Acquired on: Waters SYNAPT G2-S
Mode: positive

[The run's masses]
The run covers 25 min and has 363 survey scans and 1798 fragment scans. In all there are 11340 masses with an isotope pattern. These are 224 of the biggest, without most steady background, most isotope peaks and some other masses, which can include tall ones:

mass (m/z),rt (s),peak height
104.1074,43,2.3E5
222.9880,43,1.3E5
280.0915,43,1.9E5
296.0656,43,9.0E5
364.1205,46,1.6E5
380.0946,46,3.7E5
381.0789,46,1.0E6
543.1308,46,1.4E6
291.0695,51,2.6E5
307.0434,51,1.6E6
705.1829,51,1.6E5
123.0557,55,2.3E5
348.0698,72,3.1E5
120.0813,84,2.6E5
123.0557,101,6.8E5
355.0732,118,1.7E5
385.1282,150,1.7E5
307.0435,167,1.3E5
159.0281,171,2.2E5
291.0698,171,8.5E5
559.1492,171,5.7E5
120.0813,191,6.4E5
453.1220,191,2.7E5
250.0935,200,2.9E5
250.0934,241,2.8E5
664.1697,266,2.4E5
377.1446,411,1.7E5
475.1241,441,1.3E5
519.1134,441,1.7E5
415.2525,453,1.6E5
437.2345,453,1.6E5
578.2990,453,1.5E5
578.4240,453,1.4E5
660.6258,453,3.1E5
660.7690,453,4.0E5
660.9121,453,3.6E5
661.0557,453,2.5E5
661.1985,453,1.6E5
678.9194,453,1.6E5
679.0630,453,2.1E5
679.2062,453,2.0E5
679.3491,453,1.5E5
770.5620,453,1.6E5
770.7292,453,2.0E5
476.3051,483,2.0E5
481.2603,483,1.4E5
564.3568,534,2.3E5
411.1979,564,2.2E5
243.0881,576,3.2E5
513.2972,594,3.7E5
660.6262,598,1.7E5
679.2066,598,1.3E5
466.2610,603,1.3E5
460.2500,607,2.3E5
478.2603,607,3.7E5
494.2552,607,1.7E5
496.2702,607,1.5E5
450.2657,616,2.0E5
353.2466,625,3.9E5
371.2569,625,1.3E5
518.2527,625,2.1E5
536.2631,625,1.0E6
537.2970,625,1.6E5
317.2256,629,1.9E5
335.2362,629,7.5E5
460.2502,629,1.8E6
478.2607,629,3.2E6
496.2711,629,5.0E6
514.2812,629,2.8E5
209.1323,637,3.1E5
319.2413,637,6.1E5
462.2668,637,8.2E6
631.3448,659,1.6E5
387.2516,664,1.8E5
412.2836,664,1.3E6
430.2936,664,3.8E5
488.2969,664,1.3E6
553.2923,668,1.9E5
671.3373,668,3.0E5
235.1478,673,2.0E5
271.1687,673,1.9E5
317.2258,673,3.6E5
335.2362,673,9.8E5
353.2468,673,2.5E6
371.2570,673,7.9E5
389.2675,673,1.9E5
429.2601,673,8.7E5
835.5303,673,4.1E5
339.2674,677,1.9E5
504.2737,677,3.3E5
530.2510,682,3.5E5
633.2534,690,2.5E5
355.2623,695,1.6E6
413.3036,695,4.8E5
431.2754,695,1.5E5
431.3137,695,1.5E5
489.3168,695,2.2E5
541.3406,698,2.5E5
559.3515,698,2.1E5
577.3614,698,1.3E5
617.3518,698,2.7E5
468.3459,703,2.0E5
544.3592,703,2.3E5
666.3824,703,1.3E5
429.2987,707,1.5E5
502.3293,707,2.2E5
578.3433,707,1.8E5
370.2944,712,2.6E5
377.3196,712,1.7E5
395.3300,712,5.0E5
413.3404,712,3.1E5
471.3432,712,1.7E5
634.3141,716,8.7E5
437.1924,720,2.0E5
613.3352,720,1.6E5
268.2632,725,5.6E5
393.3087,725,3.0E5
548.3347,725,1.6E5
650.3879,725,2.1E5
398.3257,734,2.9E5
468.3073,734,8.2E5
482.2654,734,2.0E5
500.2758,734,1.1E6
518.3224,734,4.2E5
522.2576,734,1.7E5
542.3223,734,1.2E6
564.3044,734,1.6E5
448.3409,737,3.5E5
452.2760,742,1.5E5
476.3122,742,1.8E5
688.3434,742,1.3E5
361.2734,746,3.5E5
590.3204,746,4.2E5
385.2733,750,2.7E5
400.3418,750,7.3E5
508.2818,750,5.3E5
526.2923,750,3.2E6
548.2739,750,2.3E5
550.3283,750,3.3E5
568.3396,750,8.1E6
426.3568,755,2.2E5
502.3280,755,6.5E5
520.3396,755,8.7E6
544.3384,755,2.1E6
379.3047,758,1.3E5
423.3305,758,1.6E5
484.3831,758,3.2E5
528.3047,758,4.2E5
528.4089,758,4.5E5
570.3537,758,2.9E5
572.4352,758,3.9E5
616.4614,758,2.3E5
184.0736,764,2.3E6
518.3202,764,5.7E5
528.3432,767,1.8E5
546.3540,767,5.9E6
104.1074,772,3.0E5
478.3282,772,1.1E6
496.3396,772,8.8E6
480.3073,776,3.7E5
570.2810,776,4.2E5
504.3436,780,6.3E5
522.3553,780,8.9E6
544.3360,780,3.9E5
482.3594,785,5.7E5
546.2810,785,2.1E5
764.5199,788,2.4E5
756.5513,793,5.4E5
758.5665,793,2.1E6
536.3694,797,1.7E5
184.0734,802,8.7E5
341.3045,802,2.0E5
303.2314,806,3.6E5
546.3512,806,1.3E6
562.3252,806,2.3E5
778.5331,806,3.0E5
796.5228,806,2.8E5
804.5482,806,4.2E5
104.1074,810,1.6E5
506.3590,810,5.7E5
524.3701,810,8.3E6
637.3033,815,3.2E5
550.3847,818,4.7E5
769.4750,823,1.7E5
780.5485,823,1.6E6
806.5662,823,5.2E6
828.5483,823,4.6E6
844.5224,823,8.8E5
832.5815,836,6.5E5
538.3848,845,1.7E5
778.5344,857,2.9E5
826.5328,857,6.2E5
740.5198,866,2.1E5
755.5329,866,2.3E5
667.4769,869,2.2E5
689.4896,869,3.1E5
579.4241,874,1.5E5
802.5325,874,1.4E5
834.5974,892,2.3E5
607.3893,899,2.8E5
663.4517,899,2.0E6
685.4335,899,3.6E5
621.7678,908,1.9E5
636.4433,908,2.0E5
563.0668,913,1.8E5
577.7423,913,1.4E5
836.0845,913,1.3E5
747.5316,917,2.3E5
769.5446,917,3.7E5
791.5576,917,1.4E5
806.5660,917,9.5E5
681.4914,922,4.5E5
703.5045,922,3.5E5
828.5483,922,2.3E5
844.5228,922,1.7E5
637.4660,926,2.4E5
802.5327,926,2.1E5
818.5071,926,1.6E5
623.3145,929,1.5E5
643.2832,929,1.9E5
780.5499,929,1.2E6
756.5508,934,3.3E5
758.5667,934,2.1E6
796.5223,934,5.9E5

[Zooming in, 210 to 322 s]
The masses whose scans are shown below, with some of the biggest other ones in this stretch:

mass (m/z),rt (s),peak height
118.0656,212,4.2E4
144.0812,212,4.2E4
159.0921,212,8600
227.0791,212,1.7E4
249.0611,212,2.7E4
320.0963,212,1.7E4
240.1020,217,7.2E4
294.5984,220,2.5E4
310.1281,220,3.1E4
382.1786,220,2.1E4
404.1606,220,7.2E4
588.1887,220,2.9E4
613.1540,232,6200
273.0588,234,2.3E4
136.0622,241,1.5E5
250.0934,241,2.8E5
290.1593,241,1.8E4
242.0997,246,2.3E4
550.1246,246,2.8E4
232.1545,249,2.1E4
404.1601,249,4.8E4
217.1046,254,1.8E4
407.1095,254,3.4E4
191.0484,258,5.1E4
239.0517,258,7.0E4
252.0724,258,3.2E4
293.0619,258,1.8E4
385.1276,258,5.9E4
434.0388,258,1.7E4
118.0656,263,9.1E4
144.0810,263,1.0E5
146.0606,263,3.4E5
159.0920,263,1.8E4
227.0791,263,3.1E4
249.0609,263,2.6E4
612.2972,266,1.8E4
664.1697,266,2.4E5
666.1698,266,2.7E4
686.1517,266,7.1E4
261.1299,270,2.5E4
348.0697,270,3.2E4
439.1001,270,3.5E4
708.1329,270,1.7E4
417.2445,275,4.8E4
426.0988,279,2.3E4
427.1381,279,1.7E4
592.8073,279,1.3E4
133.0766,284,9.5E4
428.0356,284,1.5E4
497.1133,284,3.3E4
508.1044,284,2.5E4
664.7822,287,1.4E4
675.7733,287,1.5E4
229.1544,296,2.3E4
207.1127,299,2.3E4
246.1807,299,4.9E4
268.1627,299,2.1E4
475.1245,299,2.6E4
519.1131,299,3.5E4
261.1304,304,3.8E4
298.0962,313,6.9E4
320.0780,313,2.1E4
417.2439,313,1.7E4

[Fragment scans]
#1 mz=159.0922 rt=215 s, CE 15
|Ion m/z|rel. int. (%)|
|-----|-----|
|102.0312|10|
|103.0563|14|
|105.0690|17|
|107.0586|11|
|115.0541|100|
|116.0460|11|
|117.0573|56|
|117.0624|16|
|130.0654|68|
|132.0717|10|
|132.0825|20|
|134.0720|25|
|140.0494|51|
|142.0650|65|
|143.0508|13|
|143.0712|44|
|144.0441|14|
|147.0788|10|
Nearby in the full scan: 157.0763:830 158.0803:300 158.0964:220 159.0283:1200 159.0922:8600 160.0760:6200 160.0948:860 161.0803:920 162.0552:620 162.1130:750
Neutral losses: HCN to 132.0825. Low-mass fragments fit 142.0650 C10H8N+, 130.0654 C9H8N+, 115.0541 C9H7+.

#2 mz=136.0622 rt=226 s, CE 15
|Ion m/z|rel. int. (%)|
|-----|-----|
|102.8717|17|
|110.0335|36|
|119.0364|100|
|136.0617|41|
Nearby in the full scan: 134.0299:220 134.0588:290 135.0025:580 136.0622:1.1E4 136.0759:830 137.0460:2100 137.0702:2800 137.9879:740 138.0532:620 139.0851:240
Ion formula C3H11N3OP+; adduct and structure open. Possibly formed in the source. Confidence 0.94.
Peak formulas, by exact mass:
  m/z 119.0364 C3H8N2OP+ loss of NH3

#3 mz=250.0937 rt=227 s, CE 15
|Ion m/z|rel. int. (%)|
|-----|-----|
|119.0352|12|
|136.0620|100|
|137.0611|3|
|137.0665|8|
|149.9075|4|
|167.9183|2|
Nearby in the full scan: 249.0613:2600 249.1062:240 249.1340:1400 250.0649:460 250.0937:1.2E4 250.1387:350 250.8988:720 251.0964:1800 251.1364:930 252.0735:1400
Ion formula probably C10H12N5O3+. Another ion of the same compound would help confirm this. Confidence 0.78.
Peak formulas, by exact mass:
  m/z 119.0352 C5H3N4+
  m/z 136.0620 C5H6N5+

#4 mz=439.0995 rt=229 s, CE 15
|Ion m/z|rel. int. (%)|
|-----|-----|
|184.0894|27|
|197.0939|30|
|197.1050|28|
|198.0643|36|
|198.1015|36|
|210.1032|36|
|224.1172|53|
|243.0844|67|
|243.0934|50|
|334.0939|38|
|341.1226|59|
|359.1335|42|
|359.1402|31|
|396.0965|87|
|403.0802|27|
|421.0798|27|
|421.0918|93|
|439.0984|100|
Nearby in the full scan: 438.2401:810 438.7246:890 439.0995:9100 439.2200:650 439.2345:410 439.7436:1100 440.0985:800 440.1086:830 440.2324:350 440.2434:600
Ion formula probably C17H20N4O8P+.

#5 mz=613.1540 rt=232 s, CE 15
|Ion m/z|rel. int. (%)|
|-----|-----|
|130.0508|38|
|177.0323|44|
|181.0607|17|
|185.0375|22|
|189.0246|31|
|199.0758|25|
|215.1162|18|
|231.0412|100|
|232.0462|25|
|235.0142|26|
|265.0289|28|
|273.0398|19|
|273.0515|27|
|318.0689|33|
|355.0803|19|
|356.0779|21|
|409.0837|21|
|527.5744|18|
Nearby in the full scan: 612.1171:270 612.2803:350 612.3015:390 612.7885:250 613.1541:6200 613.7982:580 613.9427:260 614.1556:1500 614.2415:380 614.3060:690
Low-mass fragments fit 130.0508 C5H8NO3+.

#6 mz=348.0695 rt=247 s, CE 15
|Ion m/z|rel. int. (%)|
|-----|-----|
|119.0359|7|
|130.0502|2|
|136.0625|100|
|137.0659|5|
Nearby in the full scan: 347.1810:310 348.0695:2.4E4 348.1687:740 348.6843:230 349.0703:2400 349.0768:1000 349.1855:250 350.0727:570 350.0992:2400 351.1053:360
Ion formula C10H15N5O7P+; adduct and structure open. Confidence 1.00.
Peak formulas, by exact mass:
  m/z 119.0359 C5H3N4+
  m/z 136.0625 C5H6N5+

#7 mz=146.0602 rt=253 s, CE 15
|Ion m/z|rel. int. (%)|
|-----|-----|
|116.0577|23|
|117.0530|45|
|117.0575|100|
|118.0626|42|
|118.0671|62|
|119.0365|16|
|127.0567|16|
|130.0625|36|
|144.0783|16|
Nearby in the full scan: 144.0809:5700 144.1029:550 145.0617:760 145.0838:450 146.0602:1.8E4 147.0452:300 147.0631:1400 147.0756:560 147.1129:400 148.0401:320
Ion formula C9H8NO+; adduct and structure open. A better scan would help confirm this.

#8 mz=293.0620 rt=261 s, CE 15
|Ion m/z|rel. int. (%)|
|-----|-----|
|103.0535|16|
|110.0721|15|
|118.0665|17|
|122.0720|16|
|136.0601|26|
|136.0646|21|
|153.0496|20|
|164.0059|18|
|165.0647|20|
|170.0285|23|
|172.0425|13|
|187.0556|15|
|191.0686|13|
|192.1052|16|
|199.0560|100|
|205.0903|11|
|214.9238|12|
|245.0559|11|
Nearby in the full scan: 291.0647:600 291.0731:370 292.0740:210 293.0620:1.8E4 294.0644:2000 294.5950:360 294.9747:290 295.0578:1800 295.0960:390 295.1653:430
Unassigned.

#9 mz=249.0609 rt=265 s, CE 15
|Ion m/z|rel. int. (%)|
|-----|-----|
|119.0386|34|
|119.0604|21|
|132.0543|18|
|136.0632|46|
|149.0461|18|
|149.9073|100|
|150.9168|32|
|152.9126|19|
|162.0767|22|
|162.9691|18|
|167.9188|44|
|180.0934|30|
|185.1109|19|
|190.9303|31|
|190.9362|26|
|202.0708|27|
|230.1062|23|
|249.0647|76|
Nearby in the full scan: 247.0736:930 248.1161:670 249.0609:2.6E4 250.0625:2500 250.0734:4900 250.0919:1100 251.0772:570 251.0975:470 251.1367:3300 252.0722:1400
Low-mass fragments fit 149.0461 C6H5N4O+, 119.0604 C7H7N2+.

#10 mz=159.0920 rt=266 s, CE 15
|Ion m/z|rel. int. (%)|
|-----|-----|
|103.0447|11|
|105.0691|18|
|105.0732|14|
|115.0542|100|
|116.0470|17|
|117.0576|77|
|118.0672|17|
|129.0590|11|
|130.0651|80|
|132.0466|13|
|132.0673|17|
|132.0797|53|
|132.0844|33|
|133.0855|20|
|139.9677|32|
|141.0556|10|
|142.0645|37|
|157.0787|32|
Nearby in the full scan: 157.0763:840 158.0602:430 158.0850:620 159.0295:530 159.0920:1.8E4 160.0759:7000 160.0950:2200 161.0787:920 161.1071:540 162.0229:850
Ion formula probably C10H11N2+. A better scan would help confirm this.

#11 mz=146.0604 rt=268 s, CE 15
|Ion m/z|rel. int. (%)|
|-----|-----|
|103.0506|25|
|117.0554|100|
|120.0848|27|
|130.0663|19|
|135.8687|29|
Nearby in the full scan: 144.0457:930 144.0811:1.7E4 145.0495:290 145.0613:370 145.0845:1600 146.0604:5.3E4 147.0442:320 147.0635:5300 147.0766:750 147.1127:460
Ion formula probably C9H8NO+. A better scan would help confirm this. Some main peaks are unassigned, so the spectrum may be mixed.

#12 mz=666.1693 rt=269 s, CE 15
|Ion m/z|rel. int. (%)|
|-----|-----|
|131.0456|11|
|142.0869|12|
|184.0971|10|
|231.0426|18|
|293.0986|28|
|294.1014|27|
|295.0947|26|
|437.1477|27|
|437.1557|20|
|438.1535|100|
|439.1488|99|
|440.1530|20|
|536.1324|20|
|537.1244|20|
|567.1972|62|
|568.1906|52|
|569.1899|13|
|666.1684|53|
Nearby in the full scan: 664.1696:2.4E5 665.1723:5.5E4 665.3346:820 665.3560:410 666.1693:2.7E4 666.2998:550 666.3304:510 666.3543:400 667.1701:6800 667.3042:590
Low-mass fragments fit 142.0869 C7H12NO2+.

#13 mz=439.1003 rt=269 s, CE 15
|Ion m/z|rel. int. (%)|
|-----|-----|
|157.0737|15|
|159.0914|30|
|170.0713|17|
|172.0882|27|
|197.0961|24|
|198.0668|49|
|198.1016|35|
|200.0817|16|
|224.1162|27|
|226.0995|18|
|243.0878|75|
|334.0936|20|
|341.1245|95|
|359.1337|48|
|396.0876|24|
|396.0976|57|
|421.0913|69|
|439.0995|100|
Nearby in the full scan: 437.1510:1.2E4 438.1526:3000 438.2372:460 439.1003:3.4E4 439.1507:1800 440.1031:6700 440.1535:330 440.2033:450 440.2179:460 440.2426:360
Neutral losses: H2O to 421.0913, HNCO to 396.0976, H3PO4 to 341.1245. Low-mass fragments fit 170.0713 C10H8N3+, 159.0914 C10H11N2+. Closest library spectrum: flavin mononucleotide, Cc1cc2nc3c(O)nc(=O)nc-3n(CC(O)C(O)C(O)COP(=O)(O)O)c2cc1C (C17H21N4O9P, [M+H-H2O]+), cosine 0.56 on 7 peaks; too weak to name it.

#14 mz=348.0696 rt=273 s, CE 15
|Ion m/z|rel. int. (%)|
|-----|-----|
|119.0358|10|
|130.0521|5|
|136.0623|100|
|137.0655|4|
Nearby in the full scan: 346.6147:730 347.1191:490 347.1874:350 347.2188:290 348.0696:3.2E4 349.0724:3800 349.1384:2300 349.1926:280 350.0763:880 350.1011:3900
Ion formula C10H15N5O7P+; adduct and structure open. Confidence 1.00.
Peak formulas, by exact mass:
  m/z 119.0358 C5H3N4+
  m/z 136.0623 C5H6N5+

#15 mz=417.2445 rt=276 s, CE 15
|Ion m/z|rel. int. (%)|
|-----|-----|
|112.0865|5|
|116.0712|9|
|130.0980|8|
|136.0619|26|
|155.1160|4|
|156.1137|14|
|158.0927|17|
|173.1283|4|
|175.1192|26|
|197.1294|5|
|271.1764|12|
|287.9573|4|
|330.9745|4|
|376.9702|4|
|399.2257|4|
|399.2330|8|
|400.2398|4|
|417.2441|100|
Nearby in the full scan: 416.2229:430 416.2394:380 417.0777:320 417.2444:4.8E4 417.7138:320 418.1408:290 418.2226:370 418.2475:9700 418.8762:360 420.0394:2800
Low-mass fragments fit 158.0927 C6H12N3O2+, 156.1137 C7H14N3O+, 130.0980 C5H12N3O+, 116.0712 C5H10NO2+. Tentative formulas, best first: C17H33N6O6+, score 0.46.

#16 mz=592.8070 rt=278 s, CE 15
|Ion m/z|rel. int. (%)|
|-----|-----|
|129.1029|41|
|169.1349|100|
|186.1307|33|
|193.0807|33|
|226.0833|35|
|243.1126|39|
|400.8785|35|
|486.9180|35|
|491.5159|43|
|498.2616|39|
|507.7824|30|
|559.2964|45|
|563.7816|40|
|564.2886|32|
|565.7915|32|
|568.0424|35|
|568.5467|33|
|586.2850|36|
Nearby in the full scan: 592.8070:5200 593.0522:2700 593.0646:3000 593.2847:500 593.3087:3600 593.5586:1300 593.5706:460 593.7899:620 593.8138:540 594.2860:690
Low-mass fragments fit 129.1029 C6H13N2O+. The spectrum may be mixed.

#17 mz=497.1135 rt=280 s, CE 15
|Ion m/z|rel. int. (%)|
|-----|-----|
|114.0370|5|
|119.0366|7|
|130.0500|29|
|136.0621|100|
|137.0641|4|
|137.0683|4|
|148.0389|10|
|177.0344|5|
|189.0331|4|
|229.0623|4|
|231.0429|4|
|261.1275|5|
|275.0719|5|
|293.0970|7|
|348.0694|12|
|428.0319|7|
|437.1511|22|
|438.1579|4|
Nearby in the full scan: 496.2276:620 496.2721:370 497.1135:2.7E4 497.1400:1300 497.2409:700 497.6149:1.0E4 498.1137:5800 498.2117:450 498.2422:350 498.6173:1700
Reads as multiply charged ion. Another ion of the same compound would help confirm this. Confidence 0.90.

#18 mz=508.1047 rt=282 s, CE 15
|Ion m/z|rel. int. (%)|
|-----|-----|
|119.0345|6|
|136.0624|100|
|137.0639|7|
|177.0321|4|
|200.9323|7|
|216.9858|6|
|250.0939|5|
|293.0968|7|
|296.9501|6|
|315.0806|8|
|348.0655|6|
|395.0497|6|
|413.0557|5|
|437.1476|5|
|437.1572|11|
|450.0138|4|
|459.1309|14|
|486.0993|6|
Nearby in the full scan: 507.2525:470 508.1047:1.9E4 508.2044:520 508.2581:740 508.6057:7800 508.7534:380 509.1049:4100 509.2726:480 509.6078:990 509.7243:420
Reads as multiply charged ion. Another ion of the same compound would help confirm this. Confidence 0.90.

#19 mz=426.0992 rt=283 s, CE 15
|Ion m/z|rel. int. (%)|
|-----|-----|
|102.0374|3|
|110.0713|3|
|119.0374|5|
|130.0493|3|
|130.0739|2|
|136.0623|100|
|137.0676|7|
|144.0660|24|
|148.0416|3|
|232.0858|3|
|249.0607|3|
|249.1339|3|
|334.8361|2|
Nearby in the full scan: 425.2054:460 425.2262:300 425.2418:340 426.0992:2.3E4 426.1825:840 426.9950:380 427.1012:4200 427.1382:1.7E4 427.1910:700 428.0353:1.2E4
Low-mass fragments fit 144.0660 C6H10NO3+, 136.0623 C5H6N5+.

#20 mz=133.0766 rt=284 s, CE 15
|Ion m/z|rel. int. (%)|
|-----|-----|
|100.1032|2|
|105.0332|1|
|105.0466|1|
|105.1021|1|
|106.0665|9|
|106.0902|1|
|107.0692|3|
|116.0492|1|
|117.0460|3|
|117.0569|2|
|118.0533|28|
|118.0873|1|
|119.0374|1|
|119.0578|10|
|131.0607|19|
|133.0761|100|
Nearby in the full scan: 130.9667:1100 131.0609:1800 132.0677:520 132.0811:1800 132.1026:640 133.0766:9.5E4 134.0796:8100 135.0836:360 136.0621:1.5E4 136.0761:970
Neutral losses: HCN to 106.0665. Low-mass fragments fit 131.0607 C8H7N2+.

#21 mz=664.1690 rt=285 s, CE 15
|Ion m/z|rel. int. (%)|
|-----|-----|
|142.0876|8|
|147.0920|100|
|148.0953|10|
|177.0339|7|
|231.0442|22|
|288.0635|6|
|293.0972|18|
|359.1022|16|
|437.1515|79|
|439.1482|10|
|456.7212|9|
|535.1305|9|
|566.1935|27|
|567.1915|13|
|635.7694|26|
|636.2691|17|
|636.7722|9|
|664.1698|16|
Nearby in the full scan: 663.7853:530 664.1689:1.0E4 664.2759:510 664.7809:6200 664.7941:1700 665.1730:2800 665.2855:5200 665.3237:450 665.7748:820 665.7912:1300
Low-mass fragments fit 147.0920 C9H11N2+. The spectrum may be mixed.

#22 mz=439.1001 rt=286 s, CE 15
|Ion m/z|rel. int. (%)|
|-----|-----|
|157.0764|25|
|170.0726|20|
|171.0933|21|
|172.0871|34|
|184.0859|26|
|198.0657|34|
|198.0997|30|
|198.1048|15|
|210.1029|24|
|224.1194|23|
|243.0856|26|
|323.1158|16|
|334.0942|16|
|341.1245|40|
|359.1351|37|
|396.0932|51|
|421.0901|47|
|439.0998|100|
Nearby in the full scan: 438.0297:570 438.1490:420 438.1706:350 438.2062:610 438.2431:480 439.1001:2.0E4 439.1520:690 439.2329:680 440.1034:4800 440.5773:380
C17H20N4O8P+; most likely C17H19N4O8P as [M+H]+. No structure assigned. Confidence 0.93.
Peak formulas, by exact mass:
  m/z 157.0764 C10H9N2+
  m/z 172.0871 C10H10N3+
  m/z 198.0997 C9H14N2O3+•
  m/z 210.1029 C13H12N3+
  m/z 224.1194 C14H14N3+
  m/z 323.1158 C15H20N2O4P+
  m/z 341.1245 C17H17N4O4+ loss of H3PO4
  m/z 359.1351 C17H19N4O5+ loss of HPO3
  m/z 421.0901 C17H18N4O7P+ loss of H2O
  m/z 439.0998 C17H20N4O8P+ precursor

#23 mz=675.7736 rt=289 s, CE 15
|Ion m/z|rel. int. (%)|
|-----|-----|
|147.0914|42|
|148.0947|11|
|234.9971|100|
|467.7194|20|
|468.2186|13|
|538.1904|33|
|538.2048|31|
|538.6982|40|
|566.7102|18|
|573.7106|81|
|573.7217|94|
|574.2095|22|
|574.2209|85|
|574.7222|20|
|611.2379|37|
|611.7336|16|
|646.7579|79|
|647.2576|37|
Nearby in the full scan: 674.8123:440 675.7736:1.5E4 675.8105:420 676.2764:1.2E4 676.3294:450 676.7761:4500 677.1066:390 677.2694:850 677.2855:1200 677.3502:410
Reads as multiply charged ion. Another ion of the same compound would help confirm this. Confidence 0.90. The spectrum may be mixed.

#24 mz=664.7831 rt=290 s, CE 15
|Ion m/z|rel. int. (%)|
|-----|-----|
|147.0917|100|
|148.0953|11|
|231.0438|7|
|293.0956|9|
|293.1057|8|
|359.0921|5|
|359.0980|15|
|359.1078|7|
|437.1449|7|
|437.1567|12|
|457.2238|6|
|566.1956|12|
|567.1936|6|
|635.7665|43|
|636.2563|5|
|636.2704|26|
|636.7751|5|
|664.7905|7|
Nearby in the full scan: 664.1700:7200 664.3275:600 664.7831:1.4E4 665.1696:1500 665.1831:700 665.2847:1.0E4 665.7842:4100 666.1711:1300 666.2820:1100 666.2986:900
Reads as multiply charged ion. Another ion of the same compound would help confirm this. Confidence 0.90. The spectrum may be mixed.

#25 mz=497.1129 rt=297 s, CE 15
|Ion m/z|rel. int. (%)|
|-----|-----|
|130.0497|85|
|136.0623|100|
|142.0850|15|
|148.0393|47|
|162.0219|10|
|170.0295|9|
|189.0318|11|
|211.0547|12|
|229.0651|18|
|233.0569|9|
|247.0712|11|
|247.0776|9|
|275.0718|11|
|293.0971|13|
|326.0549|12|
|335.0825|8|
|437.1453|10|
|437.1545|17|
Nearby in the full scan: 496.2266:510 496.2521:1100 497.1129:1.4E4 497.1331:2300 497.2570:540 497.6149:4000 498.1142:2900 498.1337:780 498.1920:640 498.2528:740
Low-mass fragments fit 136.0623 C5H6N5+, 130.0497 C5H8NO3+. The spectrum may be mixed.

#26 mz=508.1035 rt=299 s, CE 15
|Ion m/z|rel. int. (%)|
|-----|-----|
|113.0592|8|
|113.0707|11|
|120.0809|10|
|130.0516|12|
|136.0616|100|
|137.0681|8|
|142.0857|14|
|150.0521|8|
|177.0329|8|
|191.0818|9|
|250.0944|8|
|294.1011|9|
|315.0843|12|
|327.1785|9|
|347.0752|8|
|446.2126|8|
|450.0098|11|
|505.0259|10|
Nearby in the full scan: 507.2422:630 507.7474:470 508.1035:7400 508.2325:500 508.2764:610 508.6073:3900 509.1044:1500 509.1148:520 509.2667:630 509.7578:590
Low-mass fragments fit 120.0809 C8H10N+, 113.0707 C5H9N2O+. The spectrum may be mixed.

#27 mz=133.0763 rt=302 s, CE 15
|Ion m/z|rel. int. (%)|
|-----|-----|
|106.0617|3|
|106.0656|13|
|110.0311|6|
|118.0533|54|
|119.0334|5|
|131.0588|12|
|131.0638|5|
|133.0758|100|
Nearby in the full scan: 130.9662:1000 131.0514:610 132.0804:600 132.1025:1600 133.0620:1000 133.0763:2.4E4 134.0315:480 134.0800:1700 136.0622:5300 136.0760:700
C8H9N2+; most likely C8H8N2 as [M+H]+. No structure assigned. Confidence 0.89.
Candidates for C8H8N2 [M+H]+, with the chance of each:
  16% 5-Methylbenzimidazole, Cc1ccc2nc[nH]c2c1
  84% other
Peak formulas, by exact mass:
  m/z 106.0656 C7H8N+ loss of HCN
  m/z 118.0533 C7H6N2+•
  m/z 133.0758 C8H9N2+ precursor

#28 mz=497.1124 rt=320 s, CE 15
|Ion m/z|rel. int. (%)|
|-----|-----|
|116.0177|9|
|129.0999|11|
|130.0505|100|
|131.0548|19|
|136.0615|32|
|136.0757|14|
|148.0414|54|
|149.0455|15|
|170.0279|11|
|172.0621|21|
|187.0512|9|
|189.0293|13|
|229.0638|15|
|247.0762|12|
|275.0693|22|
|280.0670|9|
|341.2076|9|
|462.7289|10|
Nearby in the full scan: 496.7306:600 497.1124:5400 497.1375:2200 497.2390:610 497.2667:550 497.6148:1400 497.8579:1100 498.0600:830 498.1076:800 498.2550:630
Low-mass fragments fit 130.0505 C5H8NO3+. The spectrum may be mixed.

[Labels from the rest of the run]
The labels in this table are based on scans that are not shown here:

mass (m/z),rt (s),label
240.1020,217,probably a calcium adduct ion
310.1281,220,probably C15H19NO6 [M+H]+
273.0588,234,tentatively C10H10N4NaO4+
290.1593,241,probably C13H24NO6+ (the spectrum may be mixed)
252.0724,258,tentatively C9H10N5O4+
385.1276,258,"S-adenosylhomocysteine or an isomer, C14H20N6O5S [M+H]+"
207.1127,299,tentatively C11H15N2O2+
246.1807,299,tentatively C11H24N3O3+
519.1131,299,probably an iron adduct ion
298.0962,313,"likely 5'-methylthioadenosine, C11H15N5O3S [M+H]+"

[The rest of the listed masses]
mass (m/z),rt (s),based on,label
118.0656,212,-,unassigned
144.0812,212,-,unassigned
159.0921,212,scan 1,unassigned
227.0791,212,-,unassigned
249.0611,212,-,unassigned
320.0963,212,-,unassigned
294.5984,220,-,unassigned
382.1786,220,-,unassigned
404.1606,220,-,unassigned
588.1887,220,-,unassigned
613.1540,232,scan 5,unassigned
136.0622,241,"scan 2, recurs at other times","probably C3H11N3OP+ (perhaps background, or a peak's tail)"
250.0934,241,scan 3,tentatively C10H12N5O3+
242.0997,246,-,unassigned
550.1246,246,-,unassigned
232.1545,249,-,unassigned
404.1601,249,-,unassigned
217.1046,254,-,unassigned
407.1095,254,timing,probably [M+Na]+ of the molecule that gives 385.1276 (S-adenosylhomocysteine or an isomer)
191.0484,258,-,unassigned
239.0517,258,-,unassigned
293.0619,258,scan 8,unassigned
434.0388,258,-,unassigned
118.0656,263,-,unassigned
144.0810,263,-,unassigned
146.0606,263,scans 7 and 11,probably C9H8NO+
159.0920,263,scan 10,tentatively C10H11N2+
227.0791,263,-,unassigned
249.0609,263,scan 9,unassigned
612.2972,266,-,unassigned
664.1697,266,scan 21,unassigned
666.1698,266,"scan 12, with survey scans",probably an isotope peak of 664.1697
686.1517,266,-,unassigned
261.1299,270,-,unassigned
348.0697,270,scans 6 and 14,C10H15N5O7P+
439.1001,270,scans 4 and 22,probably C17H19N4O8P [M+H]+
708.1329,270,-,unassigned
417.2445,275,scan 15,unassigned
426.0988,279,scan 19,unassigned
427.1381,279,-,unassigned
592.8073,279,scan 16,unassigned
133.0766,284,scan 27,probably C8H8N2 [M+H]+
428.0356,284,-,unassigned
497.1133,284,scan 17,probably a multiply charged ion
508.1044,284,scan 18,probably a multiply charged ion
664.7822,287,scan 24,probably a multiply charged ion
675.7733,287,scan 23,probably a multiply charged ion
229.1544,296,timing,probably [M+H-NH3]+ of the molecule that gives 246.1807 (tentatively C11H23N3O3)
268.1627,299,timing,probably [M+Na]+ of the molecule that gives 246.1807 (tentatively C11H23N3O3)
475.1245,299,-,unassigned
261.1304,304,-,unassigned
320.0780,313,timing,probably [M+Na]+ of the molecule that gives 298.0962 (likely 5'-methylthioadenosine)
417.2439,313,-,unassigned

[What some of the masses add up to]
- At 258 s, 2 masses probably come from one molecule, S-adenosylhomocysteine or an isomer (C14H20N6O5S): 385.1276 [M+H]+ and 407.1095 [M+Na]+.
- At 299 s, 3 masses probably come from one molecule, C11H23N3O3: 246.1807 [M+H]+, 268.1627 [M+Na]+ and 229.1544 [M+H-NH3]+.
- At 313 s, 2 masses probably come from one molecule, likely 5'-methylthioadenosine (C11H15N5O3S): 298.0962 [M+H]+ and 320.0780 [M+Na]+.